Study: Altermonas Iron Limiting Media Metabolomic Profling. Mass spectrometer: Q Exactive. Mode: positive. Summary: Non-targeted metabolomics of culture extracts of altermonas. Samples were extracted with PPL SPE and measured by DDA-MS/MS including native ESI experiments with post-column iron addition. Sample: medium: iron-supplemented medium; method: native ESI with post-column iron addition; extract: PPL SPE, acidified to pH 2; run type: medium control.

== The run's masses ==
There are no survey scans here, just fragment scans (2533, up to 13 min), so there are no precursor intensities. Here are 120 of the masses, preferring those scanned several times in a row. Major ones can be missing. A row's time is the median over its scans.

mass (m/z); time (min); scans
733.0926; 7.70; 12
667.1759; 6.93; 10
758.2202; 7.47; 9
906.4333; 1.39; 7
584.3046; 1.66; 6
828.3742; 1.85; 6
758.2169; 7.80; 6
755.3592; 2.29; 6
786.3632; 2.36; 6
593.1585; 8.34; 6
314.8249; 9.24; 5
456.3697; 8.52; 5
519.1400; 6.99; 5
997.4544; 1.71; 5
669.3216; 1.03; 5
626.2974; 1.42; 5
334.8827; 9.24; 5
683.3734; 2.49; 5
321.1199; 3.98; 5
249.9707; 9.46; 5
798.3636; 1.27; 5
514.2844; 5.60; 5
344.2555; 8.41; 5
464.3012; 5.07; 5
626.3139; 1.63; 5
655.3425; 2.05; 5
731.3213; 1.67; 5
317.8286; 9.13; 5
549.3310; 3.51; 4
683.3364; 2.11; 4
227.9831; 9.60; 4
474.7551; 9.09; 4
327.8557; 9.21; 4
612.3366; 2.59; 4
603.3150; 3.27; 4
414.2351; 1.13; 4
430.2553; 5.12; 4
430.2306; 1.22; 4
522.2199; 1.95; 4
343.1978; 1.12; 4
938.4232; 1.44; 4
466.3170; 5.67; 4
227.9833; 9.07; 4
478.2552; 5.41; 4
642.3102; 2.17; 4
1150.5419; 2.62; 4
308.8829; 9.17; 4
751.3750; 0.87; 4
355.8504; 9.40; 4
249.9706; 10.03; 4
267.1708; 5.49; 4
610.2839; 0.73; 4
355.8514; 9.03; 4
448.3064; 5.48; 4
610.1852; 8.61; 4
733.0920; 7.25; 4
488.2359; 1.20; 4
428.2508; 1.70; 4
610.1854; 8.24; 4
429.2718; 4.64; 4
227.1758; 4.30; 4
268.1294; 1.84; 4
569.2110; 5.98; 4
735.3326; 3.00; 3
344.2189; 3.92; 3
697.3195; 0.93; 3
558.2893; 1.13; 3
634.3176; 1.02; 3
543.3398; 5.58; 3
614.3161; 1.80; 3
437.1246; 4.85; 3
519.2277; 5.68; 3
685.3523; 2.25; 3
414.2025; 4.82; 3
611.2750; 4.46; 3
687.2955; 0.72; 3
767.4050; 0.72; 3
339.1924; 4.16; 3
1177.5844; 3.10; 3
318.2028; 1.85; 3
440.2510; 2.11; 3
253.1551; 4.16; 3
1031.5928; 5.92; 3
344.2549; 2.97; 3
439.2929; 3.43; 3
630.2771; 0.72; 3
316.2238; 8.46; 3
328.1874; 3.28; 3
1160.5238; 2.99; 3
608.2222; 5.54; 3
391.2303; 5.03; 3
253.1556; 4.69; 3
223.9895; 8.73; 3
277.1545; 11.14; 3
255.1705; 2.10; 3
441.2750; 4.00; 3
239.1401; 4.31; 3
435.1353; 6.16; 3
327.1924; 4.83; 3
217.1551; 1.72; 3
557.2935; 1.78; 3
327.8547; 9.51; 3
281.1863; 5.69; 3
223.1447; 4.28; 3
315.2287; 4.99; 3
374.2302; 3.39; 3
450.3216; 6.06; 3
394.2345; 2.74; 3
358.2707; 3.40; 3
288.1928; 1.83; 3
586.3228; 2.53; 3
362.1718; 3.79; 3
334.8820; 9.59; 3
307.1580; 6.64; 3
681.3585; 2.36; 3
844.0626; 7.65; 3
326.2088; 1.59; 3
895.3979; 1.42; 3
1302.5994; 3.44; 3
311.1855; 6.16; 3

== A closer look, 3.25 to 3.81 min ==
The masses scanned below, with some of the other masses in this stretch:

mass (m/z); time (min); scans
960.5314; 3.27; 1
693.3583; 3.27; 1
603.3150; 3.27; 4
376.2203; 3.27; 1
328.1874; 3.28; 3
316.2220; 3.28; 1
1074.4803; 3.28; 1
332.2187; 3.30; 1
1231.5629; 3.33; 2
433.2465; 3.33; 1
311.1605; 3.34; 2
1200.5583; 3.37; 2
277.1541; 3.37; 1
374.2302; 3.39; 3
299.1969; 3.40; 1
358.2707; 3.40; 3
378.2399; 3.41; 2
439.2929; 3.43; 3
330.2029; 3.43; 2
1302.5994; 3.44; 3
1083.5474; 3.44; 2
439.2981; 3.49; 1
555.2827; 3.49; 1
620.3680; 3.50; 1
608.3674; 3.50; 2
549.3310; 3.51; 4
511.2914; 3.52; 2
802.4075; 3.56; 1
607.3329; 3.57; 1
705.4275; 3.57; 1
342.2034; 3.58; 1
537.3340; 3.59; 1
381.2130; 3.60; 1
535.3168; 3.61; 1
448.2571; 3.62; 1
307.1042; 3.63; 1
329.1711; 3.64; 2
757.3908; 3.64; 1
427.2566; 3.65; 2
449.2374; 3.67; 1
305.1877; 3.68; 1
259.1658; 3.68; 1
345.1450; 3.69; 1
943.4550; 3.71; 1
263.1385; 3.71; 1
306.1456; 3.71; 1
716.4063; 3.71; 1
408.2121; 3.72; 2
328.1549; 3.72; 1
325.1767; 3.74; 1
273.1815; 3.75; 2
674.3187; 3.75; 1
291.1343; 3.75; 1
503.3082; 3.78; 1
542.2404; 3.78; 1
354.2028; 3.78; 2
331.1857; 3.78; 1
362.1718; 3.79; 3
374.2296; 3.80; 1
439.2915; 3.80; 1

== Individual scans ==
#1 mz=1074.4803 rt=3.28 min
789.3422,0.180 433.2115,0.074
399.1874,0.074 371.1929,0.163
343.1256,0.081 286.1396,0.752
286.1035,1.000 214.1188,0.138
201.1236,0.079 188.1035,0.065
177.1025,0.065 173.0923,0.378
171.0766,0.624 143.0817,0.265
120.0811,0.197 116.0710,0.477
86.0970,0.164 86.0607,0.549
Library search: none. No formula scored well. Small ions: 173.0923 C7H13N2O3+, 171.0766 C7H11N2O3+, 143.0817 C6H11N2O2+, 120.0811 C8H10N+, 116.0710 C5H10NO2+, 86.0970 C5H12N+, 86.0607 C4H8NO+. Commonly read as 120.0811 (phenylalanine immonium), 86.0970 (leucine or isoleucine immonium), though other structures fit.

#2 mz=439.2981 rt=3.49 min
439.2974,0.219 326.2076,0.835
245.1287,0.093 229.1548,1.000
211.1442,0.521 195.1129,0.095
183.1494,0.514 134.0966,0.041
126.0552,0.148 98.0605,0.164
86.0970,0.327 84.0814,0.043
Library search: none. No formula scored well. Small ions: 126.0552 C6H8NO2+, 98.0605 C5H8NO+, 86.0970 C5H12N+. Commonly read as 86.0970 (leucine or isoleucine immonium), though other structures fit.

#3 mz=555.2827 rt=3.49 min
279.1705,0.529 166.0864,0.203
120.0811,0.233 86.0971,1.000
Best ion formula, uncertain: C29H39N4O7+. Confidence 0.52.
Assigned peaks: 279.1705: C15H23N2O3+; 166.0864: C9H12NO2+; 120.0811: C8H10N+; 86.0971: C5H12N+

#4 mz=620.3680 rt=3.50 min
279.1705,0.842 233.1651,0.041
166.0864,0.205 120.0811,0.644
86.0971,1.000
Best ion formula, uncertain: C31H50N5O8+. Confidence 0.82.
Assigned peaks: 279.1705: C15H23N2O3+; 233.1651: C14H21N2O+; 166.0864: C9H12NO2+; 120.0811: C8H10N+; 86.0971: C5H12N+

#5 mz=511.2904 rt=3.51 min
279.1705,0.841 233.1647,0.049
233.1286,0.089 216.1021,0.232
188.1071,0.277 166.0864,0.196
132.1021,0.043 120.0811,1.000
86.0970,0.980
Best ion formula, uncertain: C28H39N4O5+. Confidence 0.73.
Assigned peaks: 279.1705: C15H23N2O3+; 233.1647: C14H21N2O+; 233.1286: C13H17N2O2+; 216.1021: C13H14NO2+; 188.1071: C12H14NO+; 166.0864: C9H12NO2+; 132.1021: C6H14NO2+; 120.0811: C8H10N+; 86.0970: C5H12N+

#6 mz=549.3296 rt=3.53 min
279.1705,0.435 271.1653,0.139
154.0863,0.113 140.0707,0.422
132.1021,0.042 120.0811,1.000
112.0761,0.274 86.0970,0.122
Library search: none. Tentative formulas, best first: C28H45N4O7+, score 0.21; C26H50N2O8P+, score 0.12. Small ions: 154.0863 C8H12NO2+, 140.0707 C7H10NO2+, 120.0811 C8H10N+, 112.0761 C6H10NO+, 86.0970 C5H12N+. Commonly read as 120.0811 (phenylalanine immonium), though other structures fit.

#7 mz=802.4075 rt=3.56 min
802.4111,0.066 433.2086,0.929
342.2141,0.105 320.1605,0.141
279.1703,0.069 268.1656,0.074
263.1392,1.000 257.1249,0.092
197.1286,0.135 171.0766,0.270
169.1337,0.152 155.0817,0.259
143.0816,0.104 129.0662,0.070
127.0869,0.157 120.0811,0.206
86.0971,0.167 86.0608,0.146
Best ion formula, uncertain: C37H56N9O11+. Confidence 0.59.
Assigned peaks: 802.4111: C37H56N9O11+ precursor; 320.1605: C16H22N3O4+; 279.1703: C15H23N2O3+; 268.1656: C13H22N3O3+; 263.1392: C14H19N2O3+; 257.1249: C10H17N4O4+; 197.1286: C10H17N2O2+; 171.0766: C7H11N2O3+; 169.1337: C9H17N2O+; 155.0817: C7H11N2O2+; 143.0816: C6H11N2O2+; 129.0662: C5H9N2O2+; 127.0869: C6H11N2O+; 120.0811: C8H10N+; 86.0971: C5H12N+; 86.0608: C4H8NO+

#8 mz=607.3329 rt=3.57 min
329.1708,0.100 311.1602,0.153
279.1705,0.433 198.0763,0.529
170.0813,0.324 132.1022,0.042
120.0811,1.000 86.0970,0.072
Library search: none. No formula scored well. Small ions: 120.0811 C8H10N+, 86.0970 C5H12N+. Commonly read as 120.0811 (phenylalanine immonium), though other structures fit.

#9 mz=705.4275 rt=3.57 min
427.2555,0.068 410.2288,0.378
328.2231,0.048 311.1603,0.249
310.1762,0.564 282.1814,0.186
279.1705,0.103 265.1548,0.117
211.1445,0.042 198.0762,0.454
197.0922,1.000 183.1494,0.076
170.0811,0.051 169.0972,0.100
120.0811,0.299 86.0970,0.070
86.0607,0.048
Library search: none. No formula scored well. Small ions: 120.0811 C8H10N+, 86.0970 C5H12N+. Commonly read as 120.0811 (phenylalanine immonium), though other structures fit.

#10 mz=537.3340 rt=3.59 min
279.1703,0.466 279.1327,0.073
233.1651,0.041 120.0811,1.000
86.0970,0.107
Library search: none. No formula scored well. Small ions: 120.0811 C8H10N+, 86.0970 C5H12N+. Commonly read as 120.0811 (phenylalanine immonium), though other structures fit.

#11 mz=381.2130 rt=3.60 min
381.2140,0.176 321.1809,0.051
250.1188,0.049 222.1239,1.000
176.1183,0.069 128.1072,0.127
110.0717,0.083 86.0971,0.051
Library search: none. Tentative formulas, best first: C18H29N4O5+, score 0.36. Small ions: 128.1072 C7H14NO+, 110.0717 C5H8N3+, 86.0971 C5H12N+.

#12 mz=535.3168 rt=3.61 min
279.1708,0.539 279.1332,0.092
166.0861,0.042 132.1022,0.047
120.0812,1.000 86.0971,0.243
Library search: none. Tentative formulas, best first: C32H43N2O5+, score 0.45. Small ions: 120.0812 C8H10N+, 86.0971 C5H12N+. Commonly read as 120.0812 (phenylalanine immonium), 86.0971 (leucine or isoleucine immonium), though other structures fit.

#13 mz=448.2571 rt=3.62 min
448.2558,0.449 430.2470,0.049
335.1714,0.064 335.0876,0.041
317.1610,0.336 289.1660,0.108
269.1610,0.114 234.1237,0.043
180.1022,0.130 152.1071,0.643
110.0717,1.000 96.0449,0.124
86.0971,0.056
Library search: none. No formula scored well. Small ions: 152.1071 C9H14NO+, 96.0449 C5H6NO+, 86.0971 C5H12N+.

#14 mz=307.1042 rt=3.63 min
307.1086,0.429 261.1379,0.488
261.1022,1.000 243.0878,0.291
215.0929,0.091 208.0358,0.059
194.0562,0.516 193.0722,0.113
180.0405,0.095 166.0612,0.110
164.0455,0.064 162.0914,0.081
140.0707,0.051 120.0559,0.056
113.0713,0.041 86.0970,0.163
Ion C13H15N4O5+, likely [M+H]+ of C13H14N4O5; structure open.

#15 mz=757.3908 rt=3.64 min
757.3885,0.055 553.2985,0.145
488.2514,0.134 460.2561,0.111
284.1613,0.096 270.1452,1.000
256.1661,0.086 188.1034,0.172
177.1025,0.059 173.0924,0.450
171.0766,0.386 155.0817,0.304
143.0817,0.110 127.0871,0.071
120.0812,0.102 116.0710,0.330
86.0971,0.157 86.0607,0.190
Best ion formula, uncertain: C36H53N8O10+. Confidence 0.56.
Assigned peaks: 757.3885: C36H53N8O10+ precursor; 553.2985: C25H41N6O8+; 270.1452: C12H20N3O4+; 256.1661: C12H22N3O3+; 188.1034: C7H14N3O3+; 177.1025: C10H13N2O+; 173.0924: C7H13N2O3+; 171.0766: C7H11N2O3+; 155.0817: C7H11N2O2+; 143.0817: C6H11N2O2+; 127.0871: C6H11N2O+; 120.0812: C8H10N+; 116.0710: C5H10NO2+; 86.0971: C5H12N+; 86.0607: C4H8NO+

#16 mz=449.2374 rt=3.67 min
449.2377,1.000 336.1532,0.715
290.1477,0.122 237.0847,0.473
Ion C20H34N4NaO6+, likely [M+Na]+ of C20H34N4O6; structure open. Confidence 0.80.
Assigned peaks: 449.2377: C20H34N4NaO6+ precursor; 336.1532: C14H23N3NaO5+; 290.1477: C13H21N3NaO3+; 237.0847: C9H14N2NaO4+

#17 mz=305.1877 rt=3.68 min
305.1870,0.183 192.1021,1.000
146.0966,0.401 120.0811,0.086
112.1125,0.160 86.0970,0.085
Ion C17H25N2O3+, likely [M+H]+ of C17H24N2O3; structure open. Confidence 0.77. Likely class: Carboxylic acids and derivatives.
Assigned peaks: 305.1870: C17H25N2O3+ precursor; 192.1021: C11H14NO2+; 146.0966: C10H12N+; 120.0811: C8H10N+; 112.1125: C7H14N+; 86.0970: C5H12N+

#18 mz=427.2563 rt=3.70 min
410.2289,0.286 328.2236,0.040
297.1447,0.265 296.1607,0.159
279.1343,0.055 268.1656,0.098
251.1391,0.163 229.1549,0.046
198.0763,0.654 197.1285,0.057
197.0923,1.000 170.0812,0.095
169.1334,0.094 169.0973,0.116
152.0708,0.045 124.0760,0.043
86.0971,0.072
Elutes with scan 16, and together they fit one molecule, C20H34N4O6, as [M+Na]+ there and [M+H]+ here. The ion is then C20H35N4O6+.
Assigned peaks: 410.2289: C20H32N3O6+ (loss of NH3); 328.2236: C16H30N3O4+ (loss of C4H5NO2); 297.1447: C14H21N2O5+; 296.1607: C14H22N3O4+; 279.1343: C14H19N2O4+; 268.1656: C13H22N3O3+; 251.1391: C13H19N2O3+; 229.1549: C11H21N2O3+; 198.0763: C9H12NO4+; 197.1285: C10H17N2O2+; 197.0923: C9H13N2O3+; 170.0812: C8H12NO3+; 169.1334: C9H17N2O+; 169.0973: C8H13N2O2+; 152.0708: C8H10NO2+; 124.0760: C7H10NO+; 86.0971: C5H12N+

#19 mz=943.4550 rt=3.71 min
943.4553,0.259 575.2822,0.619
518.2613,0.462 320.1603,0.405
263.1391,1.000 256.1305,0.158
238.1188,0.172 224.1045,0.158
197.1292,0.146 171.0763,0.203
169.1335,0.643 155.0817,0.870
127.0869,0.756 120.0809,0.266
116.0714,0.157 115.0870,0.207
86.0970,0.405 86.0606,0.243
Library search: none. No formula scored well. Small ions: 171.0763 C7H11N2O3+, 155.0817 C7H11N2O2+, 127.0869 C6H11N2O+, 120.0809 C8H10N+, 116.0714 C5H10NO2+, 115.0870 C5H11N2O+, 86.0970 C5H12N+, 86.0606 C4H8NO+. Commonly read as 120.0809 (phenylalanine immonium), 86.0970 (leucine or isoleucine immonium), though other structures fit.

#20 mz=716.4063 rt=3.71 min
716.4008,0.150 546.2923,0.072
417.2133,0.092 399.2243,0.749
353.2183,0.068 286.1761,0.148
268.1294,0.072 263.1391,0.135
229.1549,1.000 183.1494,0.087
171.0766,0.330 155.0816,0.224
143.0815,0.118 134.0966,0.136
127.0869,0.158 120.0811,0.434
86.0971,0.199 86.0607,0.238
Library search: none. No formula scored well. Small ions: 171.0766 C7H11N2O3+, 155.0816 C7H11N2O2+, 143.0815 C6H11N2O2+, 134.0966 C9H12N+, 127.0869 C6H11N2O+, 120.0811 C8H10N+, 86.0971 C5H12N+, 86.0607 C4H8NO+. Commonly read as 120.0811 (phenylalanine immonium), 86.0971 (leucine or isoleucine immonium), though other structures fit.

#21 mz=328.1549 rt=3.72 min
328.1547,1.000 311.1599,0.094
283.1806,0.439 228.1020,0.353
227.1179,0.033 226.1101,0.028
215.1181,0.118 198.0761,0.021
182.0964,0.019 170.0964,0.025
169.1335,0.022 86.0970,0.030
Best ion formula, uncertain: C19H22NO4+.

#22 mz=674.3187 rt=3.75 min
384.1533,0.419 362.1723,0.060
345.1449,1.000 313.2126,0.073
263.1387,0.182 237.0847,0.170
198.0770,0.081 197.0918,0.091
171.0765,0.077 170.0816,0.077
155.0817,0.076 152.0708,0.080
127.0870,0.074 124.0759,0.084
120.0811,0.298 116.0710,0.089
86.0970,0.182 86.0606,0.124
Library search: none. No formula scored well. Small ions: 171.0765 C7H11N2O3+, 170.0816 C8H12NO3+, 155.0817 C7H11N2O2+, 152.0708 C8H10NO2+, 127.0870 C6H11N2O+, 124.0759 C7H10NO+, 120.0811 C8H10N+, 116.0710 C5H10NO2+, 86.0970 C5H12N+, 86.0606 C4H8NO+. Commonly read as 120.0811 (phenylalanine immonium), 86.0970 (leucine or isoleucine immonium), though other structures fit.

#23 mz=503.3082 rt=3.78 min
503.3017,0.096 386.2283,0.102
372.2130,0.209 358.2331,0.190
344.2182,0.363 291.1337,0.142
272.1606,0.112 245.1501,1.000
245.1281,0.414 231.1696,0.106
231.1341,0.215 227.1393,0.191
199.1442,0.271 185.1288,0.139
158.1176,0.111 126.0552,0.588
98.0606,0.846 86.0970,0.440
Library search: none. Tentative formulas, best first: C23H43N4O8+, score 0.15. Small ions: 158.1176 C8H16NO2+, 126.0552 C6H8NO2+, 98.0606 C5H8NO+, 86.0970 C5H12N+. Commonly read as 86.0970 (leucine or isoleucine immonium), though other structures fit.

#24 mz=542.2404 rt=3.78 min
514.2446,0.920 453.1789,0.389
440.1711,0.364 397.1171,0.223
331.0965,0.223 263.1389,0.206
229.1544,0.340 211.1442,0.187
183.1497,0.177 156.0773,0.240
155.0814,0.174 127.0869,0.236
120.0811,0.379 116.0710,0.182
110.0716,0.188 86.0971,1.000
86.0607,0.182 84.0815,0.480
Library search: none. No formula scored well. Losses from the precursor: CO to 514.2446. Small ions: 127.0869 C6H11N2O+, 120.0811 C8H10N+, 116.0710 C5H10NO2+, 110.0716 C5H8N3+, 86.0971 C5H12N+, 86.0607 C4H8NO+, 84.0815 C5H10N+. Commonly read as 120.0811 (phenylalanine immonium), 110.0716 (histidine immonium), 86.0971 (leucine or isoleucine immonium), though other structures fit.

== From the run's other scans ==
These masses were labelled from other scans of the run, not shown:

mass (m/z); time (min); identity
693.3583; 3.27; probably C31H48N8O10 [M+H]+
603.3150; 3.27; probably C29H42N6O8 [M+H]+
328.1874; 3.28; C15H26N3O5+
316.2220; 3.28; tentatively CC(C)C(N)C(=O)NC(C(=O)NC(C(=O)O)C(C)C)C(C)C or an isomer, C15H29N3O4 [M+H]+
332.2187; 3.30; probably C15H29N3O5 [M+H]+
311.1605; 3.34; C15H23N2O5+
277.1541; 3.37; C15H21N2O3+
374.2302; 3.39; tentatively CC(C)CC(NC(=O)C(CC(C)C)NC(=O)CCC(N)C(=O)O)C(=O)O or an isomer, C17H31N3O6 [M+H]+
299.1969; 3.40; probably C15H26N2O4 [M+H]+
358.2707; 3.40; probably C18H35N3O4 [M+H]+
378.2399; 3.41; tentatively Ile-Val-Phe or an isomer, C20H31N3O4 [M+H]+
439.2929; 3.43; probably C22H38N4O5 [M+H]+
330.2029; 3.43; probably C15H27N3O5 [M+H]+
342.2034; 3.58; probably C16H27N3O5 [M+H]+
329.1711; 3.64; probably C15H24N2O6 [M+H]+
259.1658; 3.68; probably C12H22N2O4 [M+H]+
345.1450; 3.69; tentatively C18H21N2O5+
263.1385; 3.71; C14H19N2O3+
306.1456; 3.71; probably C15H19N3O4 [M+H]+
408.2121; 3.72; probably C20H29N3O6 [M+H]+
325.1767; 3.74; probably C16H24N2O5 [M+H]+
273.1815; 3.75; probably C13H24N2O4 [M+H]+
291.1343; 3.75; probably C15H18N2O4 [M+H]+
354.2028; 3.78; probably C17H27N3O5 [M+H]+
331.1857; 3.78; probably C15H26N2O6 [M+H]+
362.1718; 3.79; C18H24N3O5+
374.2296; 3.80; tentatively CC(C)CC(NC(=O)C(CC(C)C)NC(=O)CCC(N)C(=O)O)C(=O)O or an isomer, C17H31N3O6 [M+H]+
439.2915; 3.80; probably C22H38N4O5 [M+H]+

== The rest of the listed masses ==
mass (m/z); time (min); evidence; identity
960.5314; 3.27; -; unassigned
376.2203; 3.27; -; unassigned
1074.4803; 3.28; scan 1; unassigned
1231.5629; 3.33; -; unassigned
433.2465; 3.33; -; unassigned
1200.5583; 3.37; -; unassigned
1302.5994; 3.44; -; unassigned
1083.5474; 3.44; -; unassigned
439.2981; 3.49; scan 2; unassigned
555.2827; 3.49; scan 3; tentatively C29H39N4O7+
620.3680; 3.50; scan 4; tentatively C31H50N5O8+
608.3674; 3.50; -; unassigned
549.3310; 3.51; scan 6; unassigned
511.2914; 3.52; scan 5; tentatively C28H39N4O5+
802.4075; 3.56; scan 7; tentatively C37H56N9O11+
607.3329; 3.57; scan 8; unassigned
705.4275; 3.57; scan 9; unassigned
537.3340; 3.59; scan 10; unassigned
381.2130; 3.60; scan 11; unassigned
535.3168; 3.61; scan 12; unassigned
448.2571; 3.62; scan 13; unassigned
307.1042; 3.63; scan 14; probably C13H14N4O5 [M+H]+
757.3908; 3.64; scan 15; tentatively C36H53N8O10+
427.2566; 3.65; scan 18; probably C20H34N4O6 [M+H]+
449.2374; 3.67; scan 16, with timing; probably [M+Na]+ of the molecule that gives 427.2566 (C20H34N4O6)
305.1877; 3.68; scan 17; probably C17H24N2O3 [M+H]+
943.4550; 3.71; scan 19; unassigned
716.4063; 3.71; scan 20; unassigned
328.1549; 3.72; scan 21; tentatively C19H22NO4+
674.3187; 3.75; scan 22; unassigned
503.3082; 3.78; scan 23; unassigned
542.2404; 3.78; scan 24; unassigned

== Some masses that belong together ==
- At 3.65 min, 2 masses probably come from one molecule, C20H34N4O6: 427.2566 [M+H]+ and 449.2374 [M+Na]+.